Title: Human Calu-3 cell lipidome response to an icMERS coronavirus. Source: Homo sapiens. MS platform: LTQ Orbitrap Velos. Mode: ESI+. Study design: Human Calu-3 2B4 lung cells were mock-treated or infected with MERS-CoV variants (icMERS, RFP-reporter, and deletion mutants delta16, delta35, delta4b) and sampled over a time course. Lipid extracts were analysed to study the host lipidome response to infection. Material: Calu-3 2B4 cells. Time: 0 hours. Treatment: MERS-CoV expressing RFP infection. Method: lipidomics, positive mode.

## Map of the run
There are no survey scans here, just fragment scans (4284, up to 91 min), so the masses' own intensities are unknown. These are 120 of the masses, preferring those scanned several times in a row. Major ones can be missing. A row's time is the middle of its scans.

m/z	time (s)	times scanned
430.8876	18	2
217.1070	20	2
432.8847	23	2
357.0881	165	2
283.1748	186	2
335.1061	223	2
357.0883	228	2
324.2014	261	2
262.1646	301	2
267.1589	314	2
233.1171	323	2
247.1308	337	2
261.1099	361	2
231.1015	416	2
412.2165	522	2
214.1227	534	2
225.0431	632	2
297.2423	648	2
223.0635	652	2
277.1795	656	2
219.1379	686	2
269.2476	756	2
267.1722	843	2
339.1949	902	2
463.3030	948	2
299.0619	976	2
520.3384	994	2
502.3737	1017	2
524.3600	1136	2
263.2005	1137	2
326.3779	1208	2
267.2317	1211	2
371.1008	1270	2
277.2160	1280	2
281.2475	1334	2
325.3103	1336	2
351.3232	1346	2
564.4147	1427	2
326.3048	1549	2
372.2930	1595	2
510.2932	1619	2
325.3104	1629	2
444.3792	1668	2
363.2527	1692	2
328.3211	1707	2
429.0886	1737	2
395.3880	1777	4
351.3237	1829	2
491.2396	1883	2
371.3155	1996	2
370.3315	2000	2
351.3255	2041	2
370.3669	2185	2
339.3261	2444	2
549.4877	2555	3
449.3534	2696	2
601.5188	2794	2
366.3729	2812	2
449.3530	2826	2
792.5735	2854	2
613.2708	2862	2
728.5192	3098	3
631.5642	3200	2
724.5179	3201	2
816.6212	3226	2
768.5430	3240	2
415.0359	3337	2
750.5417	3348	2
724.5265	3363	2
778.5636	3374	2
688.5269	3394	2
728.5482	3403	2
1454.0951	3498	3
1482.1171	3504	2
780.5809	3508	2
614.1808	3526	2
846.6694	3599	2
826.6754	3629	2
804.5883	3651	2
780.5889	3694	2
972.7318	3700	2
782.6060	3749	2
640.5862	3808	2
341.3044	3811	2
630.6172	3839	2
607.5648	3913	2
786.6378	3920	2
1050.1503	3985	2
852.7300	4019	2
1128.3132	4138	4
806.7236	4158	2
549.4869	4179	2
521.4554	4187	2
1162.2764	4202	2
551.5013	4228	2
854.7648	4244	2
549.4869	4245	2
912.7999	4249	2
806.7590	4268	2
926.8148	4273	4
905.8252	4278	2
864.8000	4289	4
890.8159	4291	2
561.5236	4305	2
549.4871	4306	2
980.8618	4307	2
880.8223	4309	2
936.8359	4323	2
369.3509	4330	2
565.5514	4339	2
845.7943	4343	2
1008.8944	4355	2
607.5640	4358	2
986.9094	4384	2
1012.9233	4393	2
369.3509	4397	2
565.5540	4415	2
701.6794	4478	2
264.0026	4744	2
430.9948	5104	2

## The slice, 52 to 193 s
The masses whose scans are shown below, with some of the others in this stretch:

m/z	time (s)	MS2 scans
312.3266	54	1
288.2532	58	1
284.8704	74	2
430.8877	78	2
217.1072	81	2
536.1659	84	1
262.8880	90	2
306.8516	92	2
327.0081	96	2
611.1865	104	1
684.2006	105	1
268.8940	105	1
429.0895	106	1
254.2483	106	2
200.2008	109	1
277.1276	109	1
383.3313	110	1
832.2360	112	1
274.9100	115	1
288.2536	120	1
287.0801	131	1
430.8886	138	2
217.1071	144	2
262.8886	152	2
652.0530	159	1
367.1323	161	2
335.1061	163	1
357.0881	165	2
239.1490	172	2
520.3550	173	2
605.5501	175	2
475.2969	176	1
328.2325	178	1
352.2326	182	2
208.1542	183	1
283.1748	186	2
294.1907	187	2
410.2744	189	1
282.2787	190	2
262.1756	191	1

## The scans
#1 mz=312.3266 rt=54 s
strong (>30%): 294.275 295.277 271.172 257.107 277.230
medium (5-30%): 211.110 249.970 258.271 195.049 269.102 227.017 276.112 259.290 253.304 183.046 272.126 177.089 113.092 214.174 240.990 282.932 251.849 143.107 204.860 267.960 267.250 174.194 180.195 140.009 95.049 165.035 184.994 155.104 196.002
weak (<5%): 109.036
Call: Fragments with one fitting formula: 95.049 C6H7O+. Formula: undetermined. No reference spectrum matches.

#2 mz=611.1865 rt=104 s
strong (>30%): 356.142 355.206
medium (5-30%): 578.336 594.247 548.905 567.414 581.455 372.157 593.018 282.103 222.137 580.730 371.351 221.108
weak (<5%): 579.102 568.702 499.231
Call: Tentative formulas, best first: C30H31N2O12+ 0.10. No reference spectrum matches.

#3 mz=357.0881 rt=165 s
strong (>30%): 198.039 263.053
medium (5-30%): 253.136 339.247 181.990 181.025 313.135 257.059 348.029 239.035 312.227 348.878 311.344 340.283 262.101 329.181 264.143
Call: Likely Penicillin G, CC1(C)SC2C(NC(=O)Cc3ccccc3)C(=O)N2C1C(=O)O or a close isomer (C16H18N2O4S, [M+Na]+). Likely class: Peptidomimetics. This scan alone may not settle the call.
Peaks: 257.059 C10H13N2O4S+ | 239.035 C9H12NaO4S+ | 198.039 C9H7N2NaO2+• | 181.990 C7H4NO3S+ | 181.025 C10H6NaO2+

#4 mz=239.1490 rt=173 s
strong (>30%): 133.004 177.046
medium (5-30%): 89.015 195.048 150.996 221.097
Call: Ion formula C10H23O6+; adduct and structure open. This scan alone may not settle the call. Some main peaks are unassigned, so the spectrum may be mixed.

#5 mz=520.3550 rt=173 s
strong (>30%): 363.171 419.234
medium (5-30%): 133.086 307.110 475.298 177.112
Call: [M+NH4]+ of C30H47O4P; best candidate, uncertain: bis(2,4-ditert-butylphenyl) ethyl phosphate, CCOP(=O)(Oc1ccc(C(C)(C)C)cc1C(C)(C)C)Oc1ccc(C(C)(C)C)cc1C(C)(C)C.
Possible structures for C30H47O4P [M+NH4]+ (probability): 0.62 bis(2,4-ditert-butylphenyl) ethyl phosphate, CCOP(=O)(Oc1ccc(C(C)(C)C)cc1C(C)(C)C)Oc1ccc(C(C)(C)C)cc1C(C)(C)C | 0.38 none of these
Peaks: 475.298 C28H44O4P+ (C2H7N lost) | 419.234 C24H36O4P+ | 363.171 C20H28O4P+ | 307.110 C16H20O4P+

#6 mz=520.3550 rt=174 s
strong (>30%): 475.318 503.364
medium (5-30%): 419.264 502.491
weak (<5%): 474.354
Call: Best ion formula, uncertain: C30H51NO4P+. This scan alone may not settle the call. Some main peaks are unassigned, so the spectrum may be mixed.

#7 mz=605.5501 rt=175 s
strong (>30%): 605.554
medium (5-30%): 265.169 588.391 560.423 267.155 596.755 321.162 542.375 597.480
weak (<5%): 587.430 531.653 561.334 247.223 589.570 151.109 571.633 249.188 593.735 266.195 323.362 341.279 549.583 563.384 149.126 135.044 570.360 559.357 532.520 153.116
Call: Ion formula C39H73O4+; adduct and structure open. This scan alone may not settle the call.

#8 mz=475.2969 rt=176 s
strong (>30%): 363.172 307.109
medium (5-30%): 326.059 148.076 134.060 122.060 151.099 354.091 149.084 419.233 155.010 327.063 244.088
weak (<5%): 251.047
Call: Likely formula C28H43O4P ([M+H]+, ion C28H44O4P+). Likely class: Organic phosphoric acids and derivatives. This scan alone may not settle the call.
Possible structures for C28H43O4P [M+H]+ (probability): 0.34 bis(2,4-ditert-butylphenyl) hydrogen phosphate, CC(C)(C)c1ccc(OP(=O)(O)Oc2ccc(C(C)(C)C)cc2C(C)(C)C)c(C(C)(C)C)c1 | 0.09 bis(4-tert-butylphenyl) 2-ethylhexyl phosphate, CCCCC(CC)COP(=O)(Oc1ccc(C(C)(C)C)cc1)Oc1ccc(C(C)(C)C)cc1 | 0.05 CC(C)(C)CC(C)(C)c1ccc(OP(=O)(O)Oc2ccc(C(C)(C)CC(C)(C)C)cc2)cc1 | 0.52 none of these
Peaks: 363.172 C20H28O4P+ | 307.109 C16H20O4P+ | 251.047 C12H12O4P+

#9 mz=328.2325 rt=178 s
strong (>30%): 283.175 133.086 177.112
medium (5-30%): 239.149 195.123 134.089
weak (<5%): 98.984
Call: Likely formula C14H30O7 ([M+NH4]+, ion C14H34NO7+). Likely class: Organooxygen compounds.
Possible structures for C14H30O7 [M+NH4]+ (probability): 0.47 CCOCCOCCOCCOCCOCCOCCO | 0.53 none of these
Peaks: 283.175 C12H27O7+ (C2H7N lost) | 239.149 C10H23O6+ (C4H11NO lost) | 195.123 C8H19O5+ | 177.112 C8H17O4+ | 133.086 C6H13O3+

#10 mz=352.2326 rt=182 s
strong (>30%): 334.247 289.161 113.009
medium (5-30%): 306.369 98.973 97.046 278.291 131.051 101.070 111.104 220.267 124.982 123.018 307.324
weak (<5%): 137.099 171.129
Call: Ion formula C16H34NO7+; adduct and structure open. This scan alone may not settle the call. Some main peaks are unassigned, so the spectrum may be mixed.

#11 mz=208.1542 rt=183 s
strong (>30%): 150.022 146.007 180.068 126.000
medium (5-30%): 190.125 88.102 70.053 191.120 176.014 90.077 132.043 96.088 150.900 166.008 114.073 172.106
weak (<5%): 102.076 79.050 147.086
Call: Best ion formula, uncertain: C9H22NO4+. This scan alone may not settle the call. Some main peaks are unassigned, so the spectrum may be mixed.

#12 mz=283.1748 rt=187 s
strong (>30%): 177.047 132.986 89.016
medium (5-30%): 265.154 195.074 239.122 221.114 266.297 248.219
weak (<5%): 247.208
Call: Ion formula C12H27O7+; adduct and structure open. This scan alone may not settle the call. Some main peaks are unassigned, so the spectrum may be mixed.

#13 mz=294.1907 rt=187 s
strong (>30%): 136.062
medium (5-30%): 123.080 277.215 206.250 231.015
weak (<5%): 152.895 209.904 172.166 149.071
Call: Best ion formula, uncertain: C13H28NO6+. This scan alone may not settle the call.

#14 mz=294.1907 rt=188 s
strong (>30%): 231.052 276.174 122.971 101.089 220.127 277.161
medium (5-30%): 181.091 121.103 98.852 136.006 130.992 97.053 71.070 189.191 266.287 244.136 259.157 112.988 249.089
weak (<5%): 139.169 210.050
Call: Best ion formula, uncertain: C13H28NO6+. This scan alone may not settle the call. Some main peaks are unassigned, so the spectrum may be mixed.

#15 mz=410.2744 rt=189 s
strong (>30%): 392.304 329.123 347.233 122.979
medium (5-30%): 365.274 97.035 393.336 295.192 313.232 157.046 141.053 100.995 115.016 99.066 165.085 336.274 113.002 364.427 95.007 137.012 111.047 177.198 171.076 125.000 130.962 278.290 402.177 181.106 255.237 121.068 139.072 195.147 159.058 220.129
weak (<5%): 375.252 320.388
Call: Best ion formula, uncertain: C19H40NO8+. This scan alone may not settle the call. Some main peaks are unassigned, so the spectrum may be mixed.

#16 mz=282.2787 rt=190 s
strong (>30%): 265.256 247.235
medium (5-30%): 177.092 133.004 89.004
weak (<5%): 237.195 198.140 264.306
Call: Best ion formula, uncertain: C18H36NO+.

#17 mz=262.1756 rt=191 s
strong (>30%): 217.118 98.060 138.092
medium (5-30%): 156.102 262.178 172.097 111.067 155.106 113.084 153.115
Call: Precursor loses C2H7N to 217.118. Tentative formulas, best first: C11H24N3O4+ 0.68. Under C11H24N3O4+: assigned product ions: 217.118 C9H17N2O4+, 172.097 C8H14NO3+, 156.102 C8H14NO2+, 155.106 C9H15O2+, 138.092 C8H12NO+, 98.060 C5H8NO+. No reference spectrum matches.

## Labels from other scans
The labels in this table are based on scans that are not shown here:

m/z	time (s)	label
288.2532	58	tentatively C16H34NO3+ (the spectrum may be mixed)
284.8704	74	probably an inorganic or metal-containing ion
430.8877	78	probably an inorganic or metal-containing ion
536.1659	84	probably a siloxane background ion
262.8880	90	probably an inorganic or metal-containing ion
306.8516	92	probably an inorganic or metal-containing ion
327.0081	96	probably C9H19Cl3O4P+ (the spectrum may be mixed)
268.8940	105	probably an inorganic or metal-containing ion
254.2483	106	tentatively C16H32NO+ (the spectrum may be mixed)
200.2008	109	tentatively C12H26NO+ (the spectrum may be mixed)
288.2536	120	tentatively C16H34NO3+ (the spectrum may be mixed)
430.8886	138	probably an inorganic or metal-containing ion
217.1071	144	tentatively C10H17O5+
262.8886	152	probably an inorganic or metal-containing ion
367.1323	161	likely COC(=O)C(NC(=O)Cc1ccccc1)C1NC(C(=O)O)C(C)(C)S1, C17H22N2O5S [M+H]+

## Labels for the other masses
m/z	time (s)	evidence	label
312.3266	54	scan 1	not assigned
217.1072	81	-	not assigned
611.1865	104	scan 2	not assigned
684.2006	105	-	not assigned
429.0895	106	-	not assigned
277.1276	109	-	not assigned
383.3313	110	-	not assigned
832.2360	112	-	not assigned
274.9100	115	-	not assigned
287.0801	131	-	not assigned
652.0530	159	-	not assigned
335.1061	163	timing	probably [M+H]+ of the molecule that gives 357.0881 (likely Penicillin G or an isomer)
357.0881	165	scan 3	likely Penicillin G or an isomer, C16H18N2O4S [M+Na]+
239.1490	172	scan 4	probably C10H23O6+ (the spectrum may be mixed)
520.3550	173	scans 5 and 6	tentatively bis(2,4-ditert-butylphenyl) ethyl phosphate, C30H47O4P [M+NH4]+, usually a lab contaminant
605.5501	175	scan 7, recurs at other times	probably C39H73O4+ (perhaps background, or a peak's tail)
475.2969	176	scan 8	probably C28H43O4P [M+H]+
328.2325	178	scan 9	probably C14H30O7 [M+NH4]+
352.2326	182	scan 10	probably C16H34NO7+ (the spectrum may be mixed)
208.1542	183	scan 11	tentatively C9H22NO4+ (the spectrum may be mixed)
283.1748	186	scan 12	probably C12H27O7+ (the spectrum may be mixed)
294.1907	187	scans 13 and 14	tentatively C13H28NO6+
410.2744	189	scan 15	tentatively C19H40NO8+ (the spectrum may be mixed)
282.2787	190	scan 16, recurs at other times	tentatively C18H36NO+ (perhaps background, or a peak's tail)
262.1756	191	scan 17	not assigned

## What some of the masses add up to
- At 165 s, 2 masses probably come from one molecule, likely Penicillin G or an isomer (C16H18N2O4S): 357.0881 [M+Na]+ and 335.1061 [M+H]+.